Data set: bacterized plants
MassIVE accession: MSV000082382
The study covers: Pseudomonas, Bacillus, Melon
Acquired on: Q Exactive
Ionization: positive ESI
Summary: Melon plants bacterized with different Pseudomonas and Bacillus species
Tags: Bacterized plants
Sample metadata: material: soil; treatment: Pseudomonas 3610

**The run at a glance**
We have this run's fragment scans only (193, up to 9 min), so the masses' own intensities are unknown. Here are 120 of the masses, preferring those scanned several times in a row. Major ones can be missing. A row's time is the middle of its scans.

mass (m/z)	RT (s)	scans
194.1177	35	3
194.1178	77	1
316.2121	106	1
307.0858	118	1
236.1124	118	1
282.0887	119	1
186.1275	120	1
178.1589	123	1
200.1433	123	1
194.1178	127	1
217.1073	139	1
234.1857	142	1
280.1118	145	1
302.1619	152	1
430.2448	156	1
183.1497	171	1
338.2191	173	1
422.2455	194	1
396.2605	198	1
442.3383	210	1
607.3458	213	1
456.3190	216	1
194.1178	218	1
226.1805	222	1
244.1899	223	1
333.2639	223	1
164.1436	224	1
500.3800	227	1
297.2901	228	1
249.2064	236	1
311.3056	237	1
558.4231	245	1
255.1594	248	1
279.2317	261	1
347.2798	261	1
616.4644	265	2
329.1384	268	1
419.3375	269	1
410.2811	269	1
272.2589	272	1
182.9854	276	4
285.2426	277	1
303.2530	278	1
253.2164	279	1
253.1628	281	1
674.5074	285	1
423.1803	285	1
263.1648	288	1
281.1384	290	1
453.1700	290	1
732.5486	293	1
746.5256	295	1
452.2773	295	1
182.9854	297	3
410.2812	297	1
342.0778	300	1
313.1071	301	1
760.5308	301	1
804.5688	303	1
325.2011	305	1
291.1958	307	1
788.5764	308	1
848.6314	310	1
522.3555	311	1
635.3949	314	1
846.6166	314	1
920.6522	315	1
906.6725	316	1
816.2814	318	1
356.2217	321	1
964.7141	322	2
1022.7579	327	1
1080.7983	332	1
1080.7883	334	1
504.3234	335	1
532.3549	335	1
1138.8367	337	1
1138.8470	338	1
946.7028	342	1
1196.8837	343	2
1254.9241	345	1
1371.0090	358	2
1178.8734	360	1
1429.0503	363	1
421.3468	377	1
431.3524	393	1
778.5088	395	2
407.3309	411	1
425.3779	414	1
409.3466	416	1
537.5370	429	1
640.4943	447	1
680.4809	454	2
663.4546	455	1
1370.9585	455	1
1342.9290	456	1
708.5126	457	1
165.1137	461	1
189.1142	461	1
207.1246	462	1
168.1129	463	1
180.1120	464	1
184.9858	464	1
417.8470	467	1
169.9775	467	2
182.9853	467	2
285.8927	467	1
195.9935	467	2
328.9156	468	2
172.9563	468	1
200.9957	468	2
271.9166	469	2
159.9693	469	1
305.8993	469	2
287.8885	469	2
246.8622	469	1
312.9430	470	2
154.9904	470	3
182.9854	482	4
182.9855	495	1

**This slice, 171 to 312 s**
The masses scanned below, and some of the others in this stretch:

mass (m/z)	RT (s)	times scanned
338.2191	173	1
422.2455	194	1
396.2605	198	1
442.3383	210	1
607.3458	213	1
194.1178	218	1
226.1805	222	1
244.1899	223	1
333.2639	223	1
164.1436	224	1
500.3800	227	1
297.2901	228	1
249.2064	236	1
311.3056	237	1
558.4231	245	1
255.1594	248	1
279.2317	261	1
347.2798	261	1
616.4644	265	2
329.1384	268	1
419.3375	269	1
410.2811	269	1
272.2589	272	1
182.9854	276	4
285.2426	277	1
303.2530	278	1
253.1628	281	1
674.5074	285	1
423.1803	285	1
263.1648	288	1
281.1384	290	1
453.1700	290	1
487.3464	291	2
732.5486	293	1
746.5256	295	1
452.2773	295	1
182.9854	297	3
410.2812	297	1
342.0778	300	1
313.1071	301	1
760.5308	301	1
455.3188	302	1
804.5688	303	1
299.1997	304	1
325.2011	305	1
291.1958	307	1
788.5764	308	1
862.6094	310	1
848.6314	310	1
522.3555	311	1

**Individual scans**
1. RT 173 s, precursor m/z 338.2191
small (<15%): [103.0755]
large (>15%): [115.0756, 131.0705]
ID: Low-mass fragments fit 131.0705 C6H11O3+, 115.0756 C6H11O2+, 103.0755 C5H11O2+. Ranked ion formulas (unconfirmed): C15H32NO7+ 0.21. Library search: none.

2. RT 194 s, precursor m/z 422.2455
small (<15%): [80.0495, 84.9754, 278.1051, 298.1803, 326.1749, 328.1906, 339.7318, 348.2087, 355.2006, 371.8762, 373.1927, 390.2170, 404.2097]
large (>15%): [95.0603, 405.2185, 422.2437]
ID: Best ion formula, uncertain: C25H32N3O3+. A better scan would help confirm this.
Peak assignments:
80.0495 C5H6N+
95.0603 C5H7N2+
278.1051 C17H14N2O2+•
298.1803 C19H24NO2+ loss of C6H8N2O
326.1749 C20H24NO3+ loss of C5H8N2
328.1906 C20H26NO3+ loss of C5H6N2
355.2006 C21H27N2O3+ loss of C4H5N
373.1927 C24H25N2O2+
390.2170 C24H28N3O2+ loss of CH4O
405.2185 C25H29N2O3+ loss of NH3
422.2437 C25H32N3O3+ precursor

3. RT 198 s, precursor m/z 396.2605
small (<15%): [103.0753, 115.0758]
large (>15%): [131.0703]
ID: Best ion formula, uncertain: C18H38NO8+.
Peak assignments:
103.0753 C5H11O2+
115.0758 C6H11O2+
131.0703 C6H11O3+

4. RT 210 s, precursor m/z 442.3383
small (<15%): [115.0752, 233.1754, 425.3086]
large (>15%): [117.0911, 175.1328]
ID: Likely PPG (7), CC(O)COC(C)COC(C)COC(C)COC(C)COC(C)COC(C)CO (C21H44O8, [M+NH4]+). Likely class: Organooxygen compounds.
Possible structures for C21H44O8 [M+NH4]+ (probability):
PPG (7), CC(O)COC(C)COC(C)COC(C)COC(C)COC(C)COC(C)CO, p=0.76
CC(O)COCC(C)OCC(C)OCC(C)OCC(C)OCC(C)OCC(C)O, p=0.04
none of these, p=0.20
Peak assignments:
115.0752 C6H11O2+
117.0911 C6H13O2+
175.1328 C9H19O3+
233.1754 C12H25O4+

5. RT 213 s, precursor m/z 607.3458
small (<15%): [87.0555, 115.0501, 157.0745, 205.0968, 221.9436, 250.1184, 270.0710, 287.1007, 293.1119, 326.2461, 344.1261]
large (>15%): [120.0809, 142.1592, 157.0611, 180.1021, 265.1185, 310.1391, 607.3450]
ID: Low-mass fragments fit 157.0611 C6H9N2O3+, 142.1592 C9H20N+, 120.0809 C8H10N+, 87.0555 C3H7N2O+. No formula scored well. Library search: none.

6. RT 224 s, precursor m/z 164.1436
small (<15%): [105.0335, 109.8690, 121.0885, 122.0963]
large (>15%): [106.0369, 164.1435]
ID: C11H18N+; most likely C11H17N as [M+H]+. No structure assigned.

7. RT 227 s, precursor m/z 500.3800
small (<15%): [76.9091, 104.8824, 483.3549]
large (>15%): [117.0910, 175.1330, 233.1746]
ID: Likely PPG (8), CC(O)COC(C)COC(C)COC(C)COC(C)COC(C)COC(C)COC(C)CO (C24H50O9, [M+NH4]+). Likely class: Organooxygen compounds.
Possible structures for C24H50O9 [M+NH4]+ (probability):
PPG (8), CC(O)COC(C)COC(C)COC(C)COC(C)COC(C)COC(C)COC(C)CO, p=0.75
OCCCOCCCOCCCOCCCOCCCOCCCOCCCOCCCO, p=0.05
CC(O)COC(C)COC(C)COC(C)COCC(C)OCC(C)OCC(C)OCC(C)O, p=0.04
none of these, p=0.16
Peak assignments:
117.0910 C6H13O2+
175.1330 C9H19O3+
233.1746 C12H25O4+
483.3549 C24H51O9+ loss of NH3

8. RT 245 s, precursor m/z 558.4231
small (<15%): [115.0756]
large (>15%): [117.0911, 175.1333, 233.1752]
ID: [M+NH4]+ of C27H56O10; best candidate, uncertain: PPG (9), CC(O)COC(C)COC(C)COC(C)COC(C)COC(C)COC(C)COC(C)COC(C)CO.
Possible structures for C27H56O10 [M+NH4]+ (probability):
PPG (9), CC(O)COC(C)COC(C)COC(C)COC(C)COC(C)COC(C)COC(C)COC(C)CO, p=0.66
none of these, p=0.34
Peak assignments:
115.0756 C6H11O2+
117.0911 C6H13O2+
175.1333 C9H19O3+
233.1752 C12H25O4+

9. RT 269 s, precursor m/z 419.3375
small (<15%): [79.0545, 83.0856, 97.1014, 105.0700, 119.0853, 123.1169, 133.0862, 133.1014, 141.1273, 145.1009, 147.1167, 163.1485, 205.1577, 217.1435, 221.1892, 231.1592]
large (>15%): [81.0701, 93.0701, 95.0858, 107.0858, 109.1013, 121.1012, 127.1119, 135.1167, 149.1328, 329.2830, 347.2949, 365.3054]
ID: Precursor loses 3 H2O to 365.3054. Ranked ion formulas (unconfirmed): C23H47O6+ 0.87. If right, neutral C23H46O6, [M+H]+. Assuming C23H47O6+: peaks explained: 365.3054 C23H41O3+, 347.2949 C23H39O2+, 329.2830 C23H37O+, 231.1592 C12H23O4+, 221.1892 C15H25O+, 217.1435 C11H21O4+, 163.1485 C12H19+, 149.1328 C11H17+, 147.1167 C11H15+, 145.1009 C11H13+, 141.1273 C9H17O+, 135.1167 C10H15+, 133.1014 C10H13+, 127.1119 C8H15O+, 123.1169 C9H15+, 121.1012 C9H13+, 119.0853 C9H11+, 109.1013 C8H13+, 107.0858 C8H11+, 105.0700 C8H9+, 97.1014 C7H13+, 95.0858 C7H11+, 93.0701 C7H9+, 83.0856 C6H11+, 81.0701 C6H9+, 79.0545 C6H7+. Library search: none.

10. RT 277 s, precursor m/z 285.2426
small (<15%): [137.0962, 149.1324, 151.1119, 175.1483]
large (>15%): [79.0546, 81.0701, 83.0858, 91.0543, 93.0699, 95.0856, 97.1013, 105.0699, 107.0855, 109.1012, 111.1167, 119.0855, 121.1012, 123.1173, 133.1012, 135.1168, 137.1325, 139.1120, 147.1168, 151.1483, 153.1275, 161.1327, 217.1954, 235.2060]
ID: Composition C17H33O3+; not identified further. Likely class: Fatty Acyls.
Peak assignments:
79.0546 C6H7+
81.0701 C6H9+
83.0858 C6H11+
91.0543 C7H7+
93.0699 C7H9+
95.0856 C7H11+ loss of C10H22O3
97.1013 C7H13+ loss of C10H20O3
105.0699 C8H9+
107.0855 C8H11+
109.1012 C8H13+ loss of C9H20O3
111.1167 C8H15+ loss of C9H18O3
119.0855 C9H11+
121.1012 C9H13+
123.1173 C9H15+ loss of C8H18O3
133.1012 C10H13+
135.1168 C10H15+
137.0962 C9H13O+
137.1325 C10H17+ loss of C7H16O3
139.1120 C9H15O+ loss of C8H18O2
147.1168 C11H15+
149.1324 C11H17+
151.1119 C10H15O+
151.1483 C11H19+ loss of C6H14O3
153.1275 C10H17O+ loss of C7H16O2
217.1954 C16H25+
235.2060 C16H27O+

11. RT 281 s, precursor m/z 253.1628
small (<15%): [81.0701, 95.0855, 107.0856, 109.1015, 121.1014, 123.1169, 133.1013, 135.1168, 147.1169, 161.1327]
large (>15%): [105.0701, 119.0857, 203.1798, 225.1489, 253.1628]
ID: Low-mass fragments fit 161.1327 C12H17+, 147.1169 C11H15+, 135.1168 C10H15+, 133.1013 C10H13+, 123.1169 C9H15+, 121.1014 C9H13+, 119.0857 C9H11+, 109.1015 C8H13+, 107.0856 C8H11+, 105.0701 C8H9+, 95.0855 C7H11+, 81.0701 C6H9+. No formula scored well. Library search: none.

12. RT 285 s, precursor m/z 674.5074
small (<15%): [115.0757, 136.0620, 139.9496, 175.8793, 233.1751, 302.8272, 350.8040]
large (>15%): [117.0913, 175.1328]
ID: [M+NH4]+ of C33H68O12; best candidate, uncertain: PPG (11), CC(O)COC(C)COC(C)COC(C)COC(C)COC(C)COC(C)COC(C)COC(C)COC(C)COC(C)CO.
Possible structures for C33H68O12 [M+NH4]+ (probability):
PPG (11), CC(O)COC(C)COC(C)COC(C)COC(C)COC(C)COC(C)COC(C)COC(C)COC(C)COC(C)CO, p=0.69
none of these, p=0.31
Peak assignments:
115.0757 C6H11O2+
117.0913 C6H13O2+
175.1328 C9H19O3+
233.1751 C12H25O4+

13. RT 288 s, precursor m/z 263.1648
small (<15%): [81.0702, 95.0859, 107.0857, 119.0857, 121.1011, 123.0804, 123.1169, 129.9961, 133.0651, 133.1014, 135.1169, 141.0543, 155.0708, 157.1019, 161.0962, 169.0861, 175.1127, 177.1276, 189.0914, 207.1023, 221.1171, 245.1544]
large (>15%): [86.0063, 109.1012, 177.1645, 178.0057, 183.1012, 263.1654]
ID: C16H23O3+; most likely C16H22O3 as [M+H]+. No structure assigned.
Peak assignments:
81.0702 C6H9+ loss of C10H14O3
95.0859 C7H11+ loss of C9H12O3
107.0857 C8H11+ loss of C8H12O3
109.1012 C8H13+ loss of C8H10O3
119.0857 C9H11+ loss of C7H12O3
121.1011 C9H13+ loss of C7H10O3
123.0804 C8H11O+ loss of C8H12O2
123.1169 C9H15+ loss of C7H8O3
133.0651 C9H9O+ loss of C7H14O2
133.1014 C10H13+ loss of C6H10O3
135.1169 C10H15+ loss of C6H8O3
141.0543 C7H9O3+ loss of C9H14
155.0708 C8H11O3+ loss of C8H12
157.1019 C12H13+ loss of C4H10O3
161.0962 C11H13O+ loss of C5H10O2
169.0861 C9H13O3+ loss of C7H10
175.1127 C12H15O+ loss of C4H8O2
177.1276 C12H17O+ loss of C4H6O2
177.1645 C13H21+ loss of C3H2O3
183.1012 C10H15O3+ loss of C6H8
189.0914 C12H13O2+ loss of C4H10O
207.1023 C12H15O3+ loss of C4H8
221.1171 C13H17O3+ loss of C3H6
245.1544 C16H21O2+ loss of H2O
263.1654 C16H23O3+ precursor

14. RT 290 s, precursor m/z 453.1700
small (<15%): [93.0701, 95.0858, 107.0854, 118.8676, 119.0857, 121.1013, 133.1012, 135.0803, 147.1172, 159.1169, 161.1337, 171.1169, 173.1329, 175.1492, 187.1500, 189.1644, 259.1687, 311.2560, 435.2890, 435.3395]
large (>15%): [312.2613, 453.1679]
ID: Low-mass fragments fit 173.1329 C13H17+, 171.1169 C13H15+, 159.1169 C12H15+, 147.1172 C11H15+, 133.1012 C10H13+, 121.1013 C9H13+, 119.0857 C9H11+, 107.0854 C8H11+, 95.0858 C7H11+, 93.0701 C7H9+. No formula scored well. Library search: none.

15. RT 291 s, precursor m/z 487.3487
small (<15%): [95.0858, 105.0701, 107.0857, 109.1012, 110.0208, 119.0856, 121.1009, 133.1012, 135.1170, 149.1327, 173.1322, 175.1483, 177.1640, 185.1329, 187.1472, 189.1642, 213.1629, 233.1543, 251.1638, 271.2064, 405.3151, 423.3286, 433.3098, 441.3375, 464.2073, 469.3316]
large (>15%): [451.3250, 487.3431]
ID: Low-mass fragments fit 173.1322 C13H17+, 149.1327 C11H17+, 135.1170 C10H15+, 133.1012 C10H13+, 121.1009 C9H13+, 119.0856 C9H11+, 109.1012 C8H13+, 107.0857 C8H11+, 105.0701 C8H9+, 95.0858 C7H11+. No formula scored well. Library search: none.

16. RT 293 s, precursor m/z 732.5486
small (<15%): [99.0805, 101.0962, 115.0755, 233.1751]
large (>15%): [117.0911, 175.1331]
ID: Likely PPG (12), CC(O)COC(C)COC(C)COC(C)COC(C)COC(C)COC(C)COC(C)COC(C)COC(C)COC(C)COC(C)CO (C36H74O13, [M+NH4]+).
Possible structures for C36H74O13 [M+NH4]+ (probability):
PPG (12), CC(O)COC(C)COC(C)COC(C)COC(C)COC(C)COC(C)COC(C)COC(C)COC(C)COC(C)COC(C)CO, p=0.89
none of these, p=0.11
Peak assignments:
99.0805 C6H11O+
101.0962 C6H13O+
115.0755 C6H11O2+
117.0911 C6H13O2+
175.1331 C9H19O3+
233.1751 C12H25O4+

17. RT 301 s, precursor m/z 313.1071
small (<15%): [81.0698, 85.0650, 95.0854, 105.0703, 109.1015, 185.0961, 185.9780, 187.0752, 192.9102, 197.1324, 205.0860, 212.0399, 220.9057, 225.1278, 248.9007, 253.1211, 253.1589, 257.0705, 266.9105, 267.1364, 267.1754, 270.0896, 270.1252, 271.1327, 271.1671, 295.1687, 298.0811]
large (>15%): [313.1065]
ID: Best ion formula, uncertain: C18H17O5+.

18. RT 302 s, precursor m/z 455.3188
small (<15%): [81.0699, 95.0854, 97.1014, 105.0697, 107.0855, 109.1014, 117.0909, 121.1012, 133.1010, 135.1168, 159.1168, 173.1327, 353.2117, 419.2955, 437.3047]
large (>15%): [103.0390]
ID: Low-mass fragments fit 121.1012 C9H13+, 109.1014 C8H13+, 107.0855 C8H11+, 105.0697 C8H9+, 103.0390 C4H7O3+, 95.0854 C7H11+, 81.0699 C6H9+. Ranked ion formulas (unconfirmed): C26H47O4S+ 0.34. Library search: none.

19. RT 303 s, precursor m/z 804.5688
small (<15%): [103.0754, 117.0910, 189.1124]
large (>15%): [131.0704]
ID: C39H82NO15+; most likely C39H78O15 as [M+NH4]+. No structure assigned.
Possible structures for C39H78O15 [M+NH4]+ (probability):
CC(O)COC(C)COC(C)COC(C)COC(C)COC(C)COC(C)COC(C)COC(C)COC(C)COC(C)COC(C)COC(C)C(=O)O (in silico), p=0.07
CC(O)COC(C)COC(C)COC(C)COC(C)COC(C)COC(C)COC(C)COC(C)COC(C)COC(C)COC(C)COCCC(=O)O, p=0.06
none of these, p=0.87
Peak assignments:
103.0754 C5H11O2+
117.0910 C6H13O2+
131.0704 C6H11O3+
189.1124 C9H17O4+

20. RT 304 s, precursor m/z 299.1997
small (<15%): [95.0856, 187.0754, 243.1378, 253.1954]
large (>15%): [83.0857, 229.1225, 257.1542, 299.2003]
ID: C20H27O2+; most likely C20H26O2 as [M+H]+. No structure assigned.
Possible structures for C20H26O2 [M+H]+ (probability):
CC(C)=CCCc1c(C)ccc2cc(C(C)C)c(O)c(O)c12, p=0.21
Cc1ccc2cc(C(C)C)c(O)c3c2c1CCCC(C)(C)O3, p=0.18
Cc1c2c(cc3cc(C(C)C)c(O)c(O)c13)C(C)(C)CCC2, p=0.07
CC(C)c1cc2c(c3c1OCO3)C1(C)CCCC(C)(C)C1=C2, p=0.05
CC(C)c1c(O)ccc2c1C(=O)C=C1C(C)(C)CCCC12C, p=0.04
none of these, p=0.45
Peak assignments:
83.0857 C6H11+
95.0856 C7H11+
187.0754 C12H11O2+ loss of C8H16
229.1225 C15H17O2+ loss of C5H10
243.1378 C16H19O2+ loss of C4H8
253.1954 C19H25+ loss of CH2O2
257.1542 C17H21O2+ loss of C3H6
299.2003 C20H27O2+ precursor

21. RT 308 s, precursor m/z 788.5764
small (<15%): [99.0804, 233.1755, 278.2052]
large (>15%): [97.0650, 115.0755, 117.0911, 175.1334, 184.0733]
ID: Low-mass fragments fit 117.0911 C6H13O2+, 115.0755 C6H11O2+, 99.0804 C6H11O+, 97.0650 C6H9O+. No formula scored well. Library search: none.

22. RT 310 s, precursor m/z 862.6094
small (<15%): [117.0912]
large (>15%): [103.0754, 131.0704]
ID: Best ion formula, uncertain: C42H88NO16+.
Possible structures for C42H84O16 [M+NH4]+ (probability):
CC(O)COC(C)COC(C)COC(C)COC(C)COC(C)COC(C)COC(C)COC(C)COC(C)COC(C)COC(C)COC(C)COC(C)C(=O)O (in silico), p=0.08
CC(O)COC(C)COC(C)COC(C)COC(C)COC(C)COC(C)COC(C)COC(C)COC(C)COC(C)COC(C)COC(C)COCCC(=O)O, p=0.05
none of these, p=0.87
Peak assignments:
103.0754 C5H11O2+
117.0912 C6H13O2+
131.0704 C6H11O3+

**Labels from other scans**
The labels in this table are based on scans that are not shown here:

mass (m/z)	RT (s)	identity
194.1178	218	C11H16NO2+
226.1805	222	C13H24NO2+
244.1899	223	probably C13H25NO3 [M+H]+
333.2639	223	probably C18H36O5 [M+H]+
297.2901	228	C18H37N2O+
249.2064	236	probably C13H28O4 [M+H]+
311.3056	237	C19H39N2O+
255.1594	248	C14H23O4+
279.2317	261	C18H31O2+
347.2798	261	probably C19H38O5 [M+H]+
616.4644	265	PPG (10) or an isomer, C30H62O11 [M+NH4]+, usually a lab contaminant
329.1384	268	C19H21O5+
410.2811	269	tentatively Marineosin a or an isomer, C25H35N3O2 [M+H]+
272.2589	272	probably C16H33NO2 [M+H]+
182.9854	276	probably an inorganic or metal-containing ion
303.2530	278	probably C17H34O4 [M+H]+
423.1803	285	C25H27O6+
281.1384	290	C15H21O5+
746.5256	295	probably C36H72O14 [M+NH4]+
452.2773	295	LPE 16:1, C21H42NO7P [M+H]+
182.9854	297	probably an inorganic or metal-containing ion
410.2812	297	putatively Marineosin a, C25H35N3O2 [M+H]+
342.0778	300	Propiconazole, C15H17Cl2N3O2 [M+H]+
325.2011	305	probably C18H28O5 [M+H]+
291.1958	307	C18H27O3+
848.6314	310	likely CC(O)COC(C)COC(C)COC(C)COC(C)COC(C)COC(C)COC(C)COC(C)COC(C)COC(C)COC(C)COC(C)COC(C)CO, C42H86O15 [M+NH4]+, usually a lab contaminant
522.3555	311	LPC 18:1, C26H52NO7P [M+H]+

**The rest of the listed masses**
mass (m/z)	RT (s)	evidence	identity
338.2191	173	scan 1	not assigned
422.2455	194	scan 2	tentatively C25H32N3O3+
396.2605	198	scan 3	tentatively C18H38NO8+
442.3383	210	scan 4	likely PPG (7), C21H44O8 [M+NH4]+, usually a lab contaminant
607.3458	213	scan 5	not assigned
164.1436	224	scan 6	probably C11H17N [M+H]+
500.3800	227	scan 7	likely PPG (8), C24H50O9 [M+NH4]+, usually a lab contaminant
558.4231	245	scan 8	tentatively PPG (9), C27H56O10 [M+NH4]+, usually a lab contaminant
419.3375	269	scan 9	not assigned
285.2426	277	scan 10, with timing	probably [M+H-H2O]+ of the molecule that gives 303.2530 (C17H34O4)
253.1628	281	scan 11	not assigned
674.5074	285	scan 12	tentatively PPG (11), C33H68O12 [M+NH4]+, usually a lab contaminant
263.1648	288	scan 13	probably C16H22O3 [M+H]+
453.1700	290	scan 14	not assigned
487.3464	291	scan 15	not assigned
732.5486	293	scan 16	likely PPG (12), C36H74O13 [M+NH4]+, usually a lab contaminant
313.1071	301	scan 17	tentatively C18H17O5+
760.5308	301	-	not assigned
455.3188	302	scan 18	not assigned
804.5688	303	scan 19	probably C39H78O15 [M+NH4]+
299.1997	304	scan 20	probably C20H26O2 [M+H]+
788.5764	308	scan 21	not assigned
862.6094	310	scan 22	tentatively C42H88NO16+

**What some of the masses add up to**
- At 278 s, 2 masses probably come from one molecule, C17H34O4: 303.2530 [M+H]+ and 285.2426 [M+H-H2O]+.